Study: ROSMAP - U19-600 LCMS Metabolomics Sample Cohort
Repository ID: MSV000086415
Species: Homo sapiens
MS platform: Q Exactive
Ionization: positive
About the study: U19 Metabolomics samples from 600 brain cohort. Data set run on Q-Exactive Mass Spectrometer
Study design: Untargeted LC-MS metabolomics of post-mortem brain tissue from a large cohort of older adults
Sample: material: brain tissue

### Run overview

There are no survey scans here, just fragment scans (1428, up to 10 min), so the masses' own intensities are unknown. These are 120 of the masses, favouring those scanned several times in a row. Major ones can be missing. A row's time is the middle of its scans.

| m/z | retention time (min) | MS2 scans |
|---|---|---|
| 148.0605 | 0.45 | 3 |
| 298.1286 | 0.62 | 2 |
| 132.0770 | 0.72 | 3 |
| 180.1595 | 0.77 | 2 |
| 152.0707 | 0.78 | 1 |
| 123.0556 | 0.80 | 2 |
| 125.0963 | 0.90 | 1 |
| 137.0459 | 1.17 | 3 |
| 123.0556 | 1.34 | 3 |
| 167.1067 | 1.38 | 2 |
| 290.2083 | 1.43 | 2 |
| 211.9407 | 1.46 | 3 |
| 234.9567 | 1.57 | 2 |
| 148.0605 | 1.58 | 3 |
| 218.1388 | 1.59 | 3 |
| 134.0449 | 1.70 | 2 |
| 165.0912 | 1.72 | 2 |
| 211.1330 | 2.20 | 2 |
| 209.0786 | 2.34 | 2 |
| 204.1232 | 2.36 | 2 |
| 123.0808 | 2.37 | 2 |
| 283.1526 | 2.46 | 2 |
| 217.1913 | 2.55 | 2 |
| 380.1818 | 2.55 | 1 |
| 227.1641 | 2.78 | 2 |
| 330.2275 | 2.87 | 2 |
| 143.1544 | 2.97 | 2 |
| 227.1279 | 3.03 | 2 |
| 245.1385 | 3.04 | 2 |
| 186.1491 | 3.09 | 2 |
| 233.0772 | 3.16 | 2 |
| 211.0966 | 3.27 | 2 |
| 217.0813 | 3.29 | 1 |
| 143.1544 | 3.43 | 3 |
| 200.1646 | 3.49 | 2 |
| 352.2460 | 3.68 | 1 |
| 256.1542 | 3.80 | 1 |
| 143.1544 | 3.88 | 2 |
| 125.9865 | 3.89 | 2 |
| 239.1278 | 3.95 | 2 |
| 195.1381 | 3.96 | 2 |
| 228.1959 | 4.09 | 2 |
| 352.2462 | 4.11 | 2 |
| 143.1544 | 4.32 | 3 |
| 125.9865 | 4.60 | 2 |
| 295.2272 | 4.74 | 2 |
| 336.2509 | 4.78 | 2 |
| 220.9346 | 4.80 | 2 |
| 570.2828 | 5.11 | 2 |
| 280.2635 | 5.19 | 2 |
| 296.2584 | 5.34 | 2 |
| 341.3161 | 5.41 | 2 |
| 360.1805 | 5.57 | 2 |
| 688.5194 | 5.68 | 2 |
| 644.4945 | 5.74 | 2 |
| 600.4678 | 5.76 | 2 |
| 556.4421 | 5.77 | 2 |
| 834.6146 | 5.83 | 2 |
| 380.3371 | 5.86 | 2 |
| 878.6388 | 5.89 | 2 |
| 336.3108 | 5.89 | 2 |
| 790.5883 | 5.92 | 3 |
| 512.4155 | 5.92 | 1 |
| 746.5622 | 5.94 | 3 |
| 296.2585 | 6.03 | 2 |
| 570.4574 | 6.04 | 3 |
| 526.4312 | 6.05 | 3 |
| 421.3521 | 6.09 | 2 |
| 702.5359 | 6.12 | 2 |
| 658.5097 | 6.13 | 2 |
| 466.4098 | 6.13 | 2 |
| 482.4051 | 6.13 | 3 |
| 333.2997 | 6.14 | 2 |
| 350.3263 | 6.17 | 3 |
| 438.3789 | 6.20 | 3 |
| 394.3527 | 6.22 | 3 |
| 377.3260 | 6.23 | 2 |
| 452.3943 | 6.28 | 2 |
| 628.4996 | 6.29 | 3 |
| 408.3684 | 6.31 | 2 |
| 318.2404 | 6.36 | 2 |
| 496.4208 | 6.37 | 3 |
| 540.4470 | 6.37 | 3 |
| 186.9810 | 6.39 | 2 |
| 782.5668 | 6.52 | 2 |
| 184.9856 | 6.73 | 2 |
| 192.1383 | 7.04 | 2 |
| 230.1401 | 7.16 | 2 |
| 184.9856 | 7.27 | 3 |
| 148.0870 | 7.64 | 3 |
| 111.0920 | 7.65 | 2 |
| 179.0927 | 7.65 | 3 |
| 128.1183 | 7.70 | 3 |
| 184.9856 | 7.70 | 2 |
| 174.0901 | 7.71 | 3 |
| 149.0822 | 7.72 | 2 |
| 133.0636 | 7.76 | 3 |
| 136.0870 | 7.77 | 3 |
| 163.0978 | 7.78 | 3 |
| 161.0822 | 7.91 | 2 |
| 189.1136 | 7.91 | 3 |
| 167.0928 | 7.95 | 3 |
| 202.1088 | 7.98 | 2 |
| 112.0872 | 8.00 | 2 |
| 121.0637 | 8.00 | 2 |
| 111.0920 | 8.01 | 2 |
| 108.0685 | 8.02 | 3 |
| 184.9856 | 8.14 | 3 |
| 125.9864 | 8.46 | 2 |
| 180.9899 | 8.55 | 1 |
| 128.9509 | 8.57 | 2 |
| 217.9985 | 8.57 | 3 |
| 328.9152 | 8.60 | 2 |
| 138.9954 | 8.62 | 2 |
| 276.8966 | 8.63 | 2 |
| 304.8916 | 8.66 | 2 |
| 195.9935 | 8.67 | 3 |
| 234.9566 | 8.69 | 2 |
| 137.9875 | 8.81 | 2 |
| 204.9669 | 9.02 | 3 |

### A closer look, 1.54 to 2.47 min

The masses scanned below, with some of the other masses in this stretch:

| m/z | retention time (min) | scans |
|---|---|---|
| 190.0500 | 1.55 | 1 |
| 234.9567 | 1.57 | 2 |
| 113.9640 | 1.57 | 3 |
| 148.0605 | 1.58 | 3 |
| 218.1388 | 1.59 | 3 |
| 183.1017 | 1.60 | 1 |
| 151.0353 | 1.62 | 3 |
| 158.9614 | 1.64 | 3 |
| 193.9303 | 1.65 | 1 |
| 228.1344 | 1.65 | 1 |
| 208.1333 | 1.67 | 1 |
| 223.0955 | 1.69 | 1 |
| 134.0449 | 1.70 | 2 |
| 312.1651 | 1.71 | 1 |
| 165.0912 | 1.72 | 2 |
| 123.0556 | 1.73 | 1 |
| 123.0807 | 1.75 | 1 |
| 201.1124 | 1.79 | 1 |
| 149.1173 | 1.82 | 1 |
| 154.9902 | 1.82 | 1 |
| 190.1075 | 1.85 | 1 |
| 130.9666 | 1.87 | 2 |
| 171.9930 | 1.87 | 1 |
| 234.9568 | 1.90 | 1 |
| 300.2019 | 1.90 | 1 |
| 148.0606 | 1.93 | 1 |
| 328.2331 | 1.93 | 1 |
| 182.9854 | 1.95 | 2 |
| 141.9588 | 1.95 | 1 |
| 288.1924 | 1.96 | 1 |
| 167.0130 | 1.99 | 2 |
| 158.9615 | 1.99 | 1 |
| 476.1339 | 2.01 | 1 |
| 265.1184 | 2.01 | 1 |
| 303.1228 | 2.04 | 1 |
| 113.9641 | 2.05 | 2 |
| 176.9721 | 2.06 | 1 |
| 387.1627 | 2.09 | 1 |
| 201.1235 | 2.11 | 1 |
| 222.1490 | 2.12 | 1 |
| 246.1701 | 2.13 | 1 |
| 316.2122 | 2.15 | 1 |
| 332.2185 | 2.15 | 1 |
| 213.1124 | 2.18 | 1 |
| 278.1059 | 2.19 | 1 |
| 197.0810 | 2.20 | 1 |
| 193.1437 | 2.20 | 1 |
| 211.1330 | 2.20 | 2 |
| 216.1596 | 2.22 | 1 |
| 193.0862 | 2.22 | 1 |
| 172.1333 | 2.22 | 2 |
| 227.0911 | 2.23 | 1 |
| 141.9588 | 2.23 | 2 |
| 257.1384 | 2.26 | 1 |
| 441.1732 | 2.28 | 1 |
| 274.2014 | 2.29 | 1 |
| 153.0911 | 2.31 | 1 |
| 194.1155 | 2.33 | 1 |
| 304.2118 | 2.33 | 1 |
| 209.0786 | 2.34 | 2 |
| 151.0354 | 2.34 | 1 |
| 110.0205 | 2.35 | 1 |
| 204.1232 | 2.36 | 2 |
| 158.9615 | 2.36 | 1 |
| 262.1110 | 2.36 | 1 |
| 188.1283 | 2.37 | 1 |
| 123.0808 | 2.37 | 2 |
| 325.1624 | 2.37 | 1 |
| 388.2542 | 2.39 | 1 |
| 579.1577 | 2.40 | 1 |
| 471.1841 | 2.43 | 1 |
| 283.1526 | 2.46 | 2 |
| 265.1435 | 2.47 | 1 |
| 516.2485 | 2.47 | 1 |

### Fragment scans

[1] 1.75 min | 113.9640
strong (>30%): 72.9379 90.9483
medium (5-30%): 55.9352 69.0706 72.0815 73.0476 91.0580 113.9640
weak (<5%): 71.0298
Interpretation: Probably not a sample metabolite as such: iron adduct ion, FeC2H4NO+.

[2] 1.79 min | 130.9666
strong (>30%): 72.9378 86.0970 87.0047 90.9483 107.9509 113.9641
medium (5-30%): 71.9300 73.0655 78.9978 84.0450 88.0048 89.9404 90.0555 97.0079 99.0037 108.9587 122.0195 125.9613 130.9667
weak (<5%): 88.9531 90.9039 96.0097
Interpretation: Probably not a sample metabolite as such: iron adduct ion, FeC2H5NO2+.

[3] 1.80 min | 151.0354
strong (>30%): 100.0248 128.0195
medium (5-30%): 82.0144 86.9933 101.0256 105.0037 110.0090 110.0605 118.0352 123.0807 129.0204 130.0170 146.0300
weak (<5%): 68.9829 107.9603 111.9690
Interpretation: Probably not a sample metabolite as such: magnesium adduct ion, MgC5H7N2O2+.

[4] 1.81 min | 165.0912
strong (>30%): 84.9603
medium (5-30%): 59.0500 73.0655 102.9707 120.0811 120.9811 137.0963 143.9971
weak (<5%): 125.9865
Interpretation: By mass alone: 137.0963 C9H13O+, 120.0811 C8H10N+. No confident formula. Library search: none.

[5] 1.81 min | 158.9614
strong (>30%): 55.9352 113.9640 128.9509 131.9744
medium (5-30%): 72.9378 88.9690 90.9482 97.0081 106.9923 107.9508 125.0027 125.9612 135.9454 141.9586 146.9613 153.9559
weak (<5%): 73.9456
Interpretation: Likely salt cluster ion.

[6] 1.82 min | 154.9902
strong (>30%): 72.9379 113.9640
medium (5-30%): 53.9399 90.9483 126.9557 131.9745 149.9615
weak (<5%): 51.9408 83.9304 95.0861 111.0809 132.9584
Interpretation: Likely inorganic or metal-containing ion.

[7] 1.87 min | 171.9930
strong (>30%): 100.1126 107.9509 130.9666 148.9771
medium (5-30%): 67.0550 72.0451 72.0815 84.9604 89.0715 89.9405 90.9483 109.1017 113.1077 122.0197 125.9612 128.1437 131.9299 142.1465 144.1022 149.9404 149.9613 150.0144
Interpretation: Likely inorganic or metal-containing ion.

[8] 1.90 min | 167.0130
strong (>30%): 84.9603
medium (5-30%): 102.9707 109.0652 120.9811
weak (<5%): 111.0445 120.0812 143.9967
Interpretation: Likely inorganic or metal-containing ion.

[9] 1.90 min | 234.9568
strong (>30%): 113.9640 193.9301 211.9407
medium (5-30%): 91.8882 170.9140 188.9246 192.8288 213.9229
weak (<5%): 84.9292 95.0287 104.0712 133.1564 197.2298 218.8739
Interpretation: Likely inorganic or metal-containing ion.

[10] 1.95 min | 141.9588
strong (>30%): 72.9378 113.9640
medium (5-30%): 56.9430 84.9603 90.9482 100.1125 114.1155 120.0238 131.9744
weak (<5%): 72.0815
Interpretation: Likely inorganic or metal-containing ion.

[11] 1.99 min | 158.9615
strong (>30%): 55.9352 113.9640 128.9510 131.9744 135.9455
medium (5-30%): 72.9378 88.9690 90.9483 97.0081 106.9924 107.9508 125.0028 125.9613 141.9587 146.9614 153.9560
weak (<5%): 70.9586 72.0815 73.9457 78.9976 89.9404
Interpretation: Likely salt cluster ion.

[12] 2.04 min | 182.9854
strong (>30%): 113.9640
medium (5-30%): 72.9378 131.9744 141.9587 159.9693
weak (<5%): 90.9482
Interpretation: Likely inorganic or metal-containing ion.

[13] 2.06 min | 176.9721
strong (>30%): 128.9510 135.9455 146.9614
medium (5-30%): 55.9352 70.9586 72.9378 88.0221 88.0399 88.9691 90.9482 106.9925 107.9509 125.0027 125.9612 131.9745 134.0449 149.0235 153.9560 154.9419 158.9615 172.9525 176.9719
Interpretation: Likely inorganic or metal-containing ion.

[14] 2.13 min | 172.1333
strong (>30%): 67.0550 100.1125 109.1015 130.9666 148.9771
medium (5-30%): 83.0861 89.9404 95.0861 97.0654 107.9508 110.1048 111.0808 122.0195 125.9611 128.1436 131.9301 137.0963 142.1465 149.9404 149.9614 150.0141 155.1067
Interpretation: The ion is C9H18NO2+. Some main peaks are unassigned, so the spectrum may be mixed.

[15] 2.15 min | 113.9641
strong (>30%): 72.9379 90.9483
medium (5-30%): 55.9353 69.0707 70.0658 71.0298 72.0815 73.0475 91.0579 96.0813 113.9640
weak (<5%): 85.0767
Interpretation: Probably not a sample metabolite as such: iron adduct ion, FeC2H4NO+.

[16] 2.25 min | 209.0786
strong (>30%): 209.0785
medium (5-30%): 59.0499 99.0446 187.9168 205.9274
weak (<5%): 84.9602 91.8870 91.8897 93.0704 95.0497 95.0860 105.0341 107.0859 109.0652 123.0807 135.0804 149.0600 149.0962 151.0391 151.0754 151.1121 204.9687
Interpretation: Ion C9H14NaO4+, likely [M+Na]+ of C9H14O4; structure open. A better scan would help confirm this.
Peak formulas, by exact mass: 59.0499 = C3H7O+ | 93.0704 = C7H9+ | 95.0497 = C6H7O+ | 95.0860 = C7H11+ | 99.0446 = C5H7O2+ | 105.0341 = C7H5O+ | 107.0859 = C8H11+ | 109.0652 = C7H9O+ | 123.0807 = C8H11O+ (CH3NaO3 lost) | 135.0804 = C9H11O+ | 149.0600 = C9H9O2+ | 151.0754 = C9H11O2+ | 209.0785 = precursor

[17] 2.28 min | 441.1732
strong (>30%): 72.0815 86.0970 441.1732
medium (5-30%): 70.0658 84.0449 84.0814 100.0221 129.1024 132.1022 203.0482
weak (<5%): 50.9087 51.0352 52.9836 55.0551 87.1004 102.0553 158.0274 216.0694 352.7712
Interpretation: By mass alone: 132.1022 C6H14NO2+, 129.1024 C6H13N2O+, 102.0553 C4H8NO2+, 86.0970 C5H12N+, 84.0814 C5H10N+, 84.0449 C4H6NO+. Often a marker: 86.0970 (leucine or isoleucine immonium), 84.0814 (lysine or pipecolate immonium), 84.0449 (glutamate or glutamine fragment); isomers are possible. No confident formula. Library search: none.

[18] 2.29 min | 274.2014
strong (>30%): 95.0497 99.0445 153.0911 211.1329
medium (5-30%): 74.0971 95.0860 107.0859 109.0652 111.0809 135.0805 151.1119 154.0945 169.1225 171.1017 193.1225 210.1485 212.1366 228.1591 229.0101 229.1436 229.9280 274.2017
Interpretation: Tentative composition C14H28NO4+.
Peak formulas, by exact mass: 95.0497 = C6H7O+ | 95.0860 = C7H11+ | 99.0445 = C5H7O2+ | 107.0859 = C8H11+ | 109.0652 = C7H9O+ | 111.0809 = C7H11O+ | 135.0805 = C9H11O+ | 169.1225 = C10H17O2+ | 171.1017 = C9H15O3+ | 193.1225 = C12H17O2+ | 210.1485 = C12H20NO2+ | 211.1329 = C12H19O3+ | 229.1436 = C12H21O4+ (C2H7N lost) | 274.2017 = precursor

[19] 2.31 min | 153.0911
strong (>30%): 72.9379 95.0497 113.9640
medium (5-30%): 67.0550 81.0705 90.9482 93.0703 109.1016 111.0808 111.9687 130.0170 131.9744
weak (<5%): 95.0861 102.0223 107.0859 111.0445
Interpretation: Ion C9H13O2+, likely [M+H]+ of C9H12O2; structure open. Some main peaks are unassigned, so the spectrum may be mixed.

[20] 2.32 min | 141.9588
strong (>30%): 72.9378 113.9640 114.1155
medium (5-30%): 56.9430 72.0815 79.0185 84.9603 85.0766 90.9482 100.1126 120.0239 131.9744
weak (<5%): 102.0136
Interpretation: Likely inorganic or metal-containing ion.

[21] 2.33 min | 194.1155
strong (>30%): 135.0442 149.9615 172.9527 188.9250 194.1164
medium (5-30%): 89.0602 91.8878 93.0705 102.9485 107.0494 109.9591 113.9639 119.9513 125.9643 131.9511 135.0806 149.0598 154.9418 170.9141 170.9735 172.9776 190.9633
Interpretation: Likely inorganic or metal-containing ion. A better scan would help confirm this.

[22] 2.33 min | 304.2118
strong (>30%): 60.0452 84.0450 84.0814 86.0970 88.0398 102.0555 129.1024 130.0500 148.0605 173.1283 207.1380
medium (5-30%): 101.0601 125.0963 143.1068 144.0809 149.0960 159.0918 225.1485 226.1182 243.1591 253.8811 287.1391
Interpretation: Tentative composition C15H30NO5+. A better scan would help confirm this.
Peak formulas, by exact mass: 101.0601 = C5H9O2+ | 125.0963 = C8H13O+ | 143.1068 = C8H15O2+ | 149.0960 = C10H13O+ | 207.1380 = C13H19O2+ | 225.1485 = C13H21O3+ | 243.1591 = C13H23O4+ (C2H7NO lost)

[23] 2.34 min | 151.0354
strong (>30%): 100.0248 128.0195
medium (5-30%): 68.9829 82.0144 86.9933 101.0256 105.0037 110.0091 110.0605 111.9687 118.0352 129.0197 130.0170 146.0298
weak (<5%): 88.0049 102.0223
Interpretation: Probably not a sample metabolite as such: magnesium adduct ion, MgC5H7N2O2+.

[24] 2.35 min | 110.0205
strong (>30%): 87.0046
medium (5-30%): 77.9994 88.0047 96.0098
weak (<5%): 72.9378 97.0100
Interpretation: Likely inorganic or metal-containing ion. A better scan would help confirm this.

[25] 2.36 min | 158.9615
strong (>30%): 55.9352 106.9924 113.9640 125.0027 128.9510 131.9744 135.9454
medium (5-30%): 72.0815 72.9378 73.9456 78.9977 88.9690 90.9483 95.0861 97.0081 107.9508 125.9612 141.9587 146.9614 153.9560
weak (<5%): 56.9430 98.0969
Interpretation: Likely salt cluster ion.

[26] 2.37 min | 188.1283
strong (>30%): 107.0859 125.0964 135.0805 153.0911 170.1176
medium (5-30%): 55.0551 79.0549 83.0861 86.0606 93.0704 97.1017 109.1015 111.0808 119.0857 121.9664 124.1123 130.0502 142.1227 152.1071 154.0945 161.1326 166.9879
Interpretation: [M+H]+ of C9H17NO3; best candidate, uncertain: 9-amino-9-oxononanoic acid, NC(=O)CCCCCCCC(=O)O. Class: Fatty Acyls.
Peak formulas, by exact mass: 55.0551 = C4H7+ | 79.0549 = C6H7+ | 83.0861 = C6H11+ | 86.0606 = C4H8NO+ | 93.0704 = C7H9+ | 97.1017 = C7H13+ (C2H5NO3 lost) | 107.0859 = C8H11+ | 109.1015 = C8H13+ (CH5NO3 lost) | 111.0808 = C7H11O+ (C2H7NO2 lost) | 124.1123 = C8H14N+ (CH2O2 + H2O lost) | 125.0964 = C8H13O+ (CH5NO2 lost) | 130.0502 = C5H8NO3+ (C4H10 lost) | 135.0805 = C9H11O+ (2 H2O + NH3 lost) | 142.1227 = C8H16NO+ (CH2O2 lost) | 152.1071 = C9H14NO+ (2 H2O lost) | 153.0911 = C9H13O2+ (H2O + NH3 lost) | 170.1176 = C9H16NO2+ (H2O lost)
Candidates for C9H17NO3 [M+H]+, with the chance of each: 50% 9-amino-9-oxononanoic acid, NC(=O)CCCCCCCC(=O)O | 7% 8-amino-7-oxononanoic acid, CC(N)C(=O)CCCCCC(=O)O | 5% 8-amino-2-methyl-8-oxooctanoic acid, CC(CCCCCC(N)=O)C(=O)O | 38% other

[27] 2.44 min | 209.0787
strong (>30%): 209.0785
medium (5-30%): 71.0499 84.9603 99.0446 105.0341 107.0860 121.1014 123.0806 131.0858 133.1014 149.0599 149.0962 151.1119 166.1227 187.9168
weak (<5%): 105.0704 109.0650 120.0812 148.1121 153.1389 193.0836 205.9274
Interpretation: By mass alone: 123.0806 C8H11O+, 109.0650 C7H9O+, 107.0860 C8H11+, 99.0446 C5H7O2+. No confident formula. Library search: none.

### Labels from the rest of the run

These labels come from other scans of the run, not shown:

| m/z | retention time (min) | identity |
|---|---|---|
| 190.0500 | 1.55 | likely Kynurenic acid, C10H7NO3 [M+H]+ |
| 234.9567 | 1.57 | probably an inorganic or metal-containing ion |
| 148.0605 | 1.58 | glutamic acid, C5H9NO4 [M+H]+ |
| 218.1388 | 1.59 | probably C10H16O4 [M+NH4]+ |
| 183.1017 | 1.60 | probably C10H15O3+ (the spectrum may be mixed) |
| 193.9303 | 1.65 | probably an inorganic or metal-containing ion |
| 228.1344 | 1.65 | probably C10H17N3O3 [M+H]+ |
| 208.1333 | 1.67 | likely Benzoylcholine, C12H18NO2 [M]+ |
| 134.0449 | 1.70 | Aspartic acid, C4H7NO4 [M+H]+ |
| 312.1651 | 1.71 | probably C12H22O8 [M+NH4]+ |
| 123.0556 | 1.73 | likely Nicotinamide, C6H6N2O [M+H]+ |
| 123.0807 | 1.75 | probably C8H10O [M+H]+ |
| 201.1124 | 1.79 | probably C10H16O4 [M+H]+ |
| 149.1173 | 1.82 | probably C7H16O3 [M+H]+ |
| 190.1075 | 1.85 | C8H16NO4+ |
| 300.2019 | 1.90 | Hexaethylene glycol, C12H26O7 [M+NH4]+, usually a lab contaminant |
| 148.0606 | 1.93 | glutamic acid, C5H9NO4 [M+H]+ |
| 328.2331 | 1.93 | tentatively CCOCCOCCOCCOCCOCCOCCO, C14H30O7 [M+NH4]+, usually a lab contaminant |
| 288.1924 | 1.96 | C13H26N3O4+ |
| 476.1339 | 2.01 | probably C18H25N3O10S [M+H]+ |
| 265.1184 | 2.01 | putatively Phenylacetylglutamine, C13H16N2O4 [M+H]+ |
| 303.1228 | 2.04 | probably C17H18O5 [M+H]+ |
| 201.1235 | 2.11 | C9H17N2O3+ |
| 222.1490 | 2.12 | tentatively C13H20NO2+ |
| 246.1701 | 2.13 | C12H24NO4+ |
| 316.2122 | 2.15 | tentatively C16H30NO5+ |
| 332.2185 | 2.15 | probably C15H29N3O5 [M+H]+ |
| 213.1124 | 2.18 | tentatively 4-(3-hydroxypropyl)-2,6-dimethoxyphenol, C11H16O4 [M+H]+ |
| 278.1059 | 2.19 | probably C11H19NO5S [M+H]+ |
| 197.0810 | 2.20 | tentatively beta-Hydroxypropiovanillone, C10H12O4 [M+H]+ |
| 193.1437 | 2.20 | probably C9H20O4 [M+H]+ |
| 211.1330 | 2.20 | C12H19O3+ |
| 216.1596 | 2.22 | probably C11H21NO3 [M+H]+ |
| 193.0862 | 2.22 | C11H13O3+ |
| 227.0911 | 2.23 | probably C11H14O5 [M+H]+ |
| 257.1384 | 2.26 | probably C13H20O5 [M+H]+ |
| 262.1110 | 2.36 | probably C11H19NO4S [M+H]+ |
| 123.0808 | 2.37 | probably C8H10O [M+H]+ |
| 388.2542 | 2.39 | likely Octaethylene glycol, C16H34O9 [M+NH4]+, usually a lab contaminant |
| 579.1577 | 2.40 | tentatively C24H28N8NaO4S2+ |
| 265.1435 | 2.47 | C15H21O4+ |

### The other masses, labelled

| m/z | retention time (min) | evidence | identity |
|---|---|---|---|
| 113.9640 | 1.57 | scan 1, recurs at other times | probably an iron adduct ion (perhaps background, or a peak's tail) |
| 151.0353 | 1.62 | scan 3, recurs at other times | probably a magnesium adduct ion (perhaps background, or a peak's tail) |
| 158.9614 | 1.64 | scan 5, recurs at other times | probably a salt cluster ion (perhaps background, or a peak's tail) |
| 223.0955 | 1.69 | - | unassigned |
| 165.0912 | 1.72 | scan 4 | unassigned |
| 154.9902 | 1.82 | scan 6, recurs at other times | probably an inorganic or metal-containing ion (perhaps background, or a peak's tail) |
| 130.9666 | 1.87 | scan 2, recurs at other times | probably an iron adduct ion (perhaps background, or a peak's tail) |
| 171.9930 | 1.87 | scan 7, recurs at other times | probably an inorganic or metal-containing ion (perhaps background, or a peak's tail) |
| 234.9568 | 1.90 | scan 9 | probably an inorganic or metal-containing ion |
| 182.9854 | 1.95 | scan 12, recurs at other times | probably an inorganic or metal-containing ion (perhaps background, or a peak's tail) |
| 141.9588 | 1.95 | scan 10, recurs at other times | probably an inorganic or metal-containing ion (perhaps background, or a peak's tail) |
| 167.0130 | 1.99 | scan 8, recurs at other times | probably an inorganic or metal-containing ion (perhaps background, or a peak's tail) |
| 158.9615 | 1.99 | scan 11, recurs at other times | probably a salt cluster ion (perhaps background, or a peak's tail) |
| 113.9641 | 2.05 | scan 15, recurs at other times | probably an iron adduct ion (perhaps background, or a peak's tail) |
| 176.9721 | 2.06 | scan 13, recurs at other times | probably an inorganic or metal-containing ion (perhaps background, or a peak's tail) |
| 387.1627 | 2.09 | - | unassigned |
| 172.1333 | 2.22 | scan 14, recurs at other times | probably C9H18NO2+ (the spectrum may be mixed) (perhaps background, or a peak's tail) |
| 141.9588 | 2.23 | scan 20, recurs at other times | probably an inorganic or metal-containing ion (perhaps background, or a peak's tail) |
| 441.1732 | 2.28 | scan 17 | unassigned |
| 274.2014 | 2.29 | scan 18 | tentatively C14H28NO4+ |
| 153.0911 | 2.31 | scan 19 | probably C9H12O2 [M+H]+ (the spectrum may be mixed) |
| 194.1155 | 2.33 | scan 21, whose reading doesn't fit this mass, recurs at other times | unassigned (perhaps background, or a peak's tail) |
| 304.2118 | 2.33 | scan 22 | tentatively C15H30NO5+ |
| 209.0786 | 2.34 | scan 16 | probably C9H14O4 [M+Na]+ |
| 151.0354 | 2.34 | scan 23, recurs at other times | probably a magnesium adduct ion (perhaps background, or a peak's tail) |
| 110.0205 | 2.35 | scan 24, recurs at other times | probably an inorganic or metal-containing ion (perhaps background, or a peak's tail) |
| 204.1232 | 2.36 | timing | probably [M+NH4]+ of the molecule that gives 209.0786 (C9H14O4) |
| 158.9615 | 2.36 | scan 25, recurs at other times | probably a salt cluster ion (perhaps background, or a peak's tail) |
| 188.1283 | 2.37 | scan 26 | tentatively 9-amino-9-oxononanoic acid, C9H17NO3 [M+H]+ |
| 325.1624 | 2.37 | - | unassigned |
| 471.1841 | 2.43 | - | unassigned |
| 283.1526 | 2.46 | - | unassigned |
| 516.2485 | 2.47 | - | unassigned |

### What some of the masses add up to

- At 2.34 min, 2 masses probably come from one molecule, C9H14O4: 209.0786 [M+Na]+ and 204.1232 [M+NH4]+.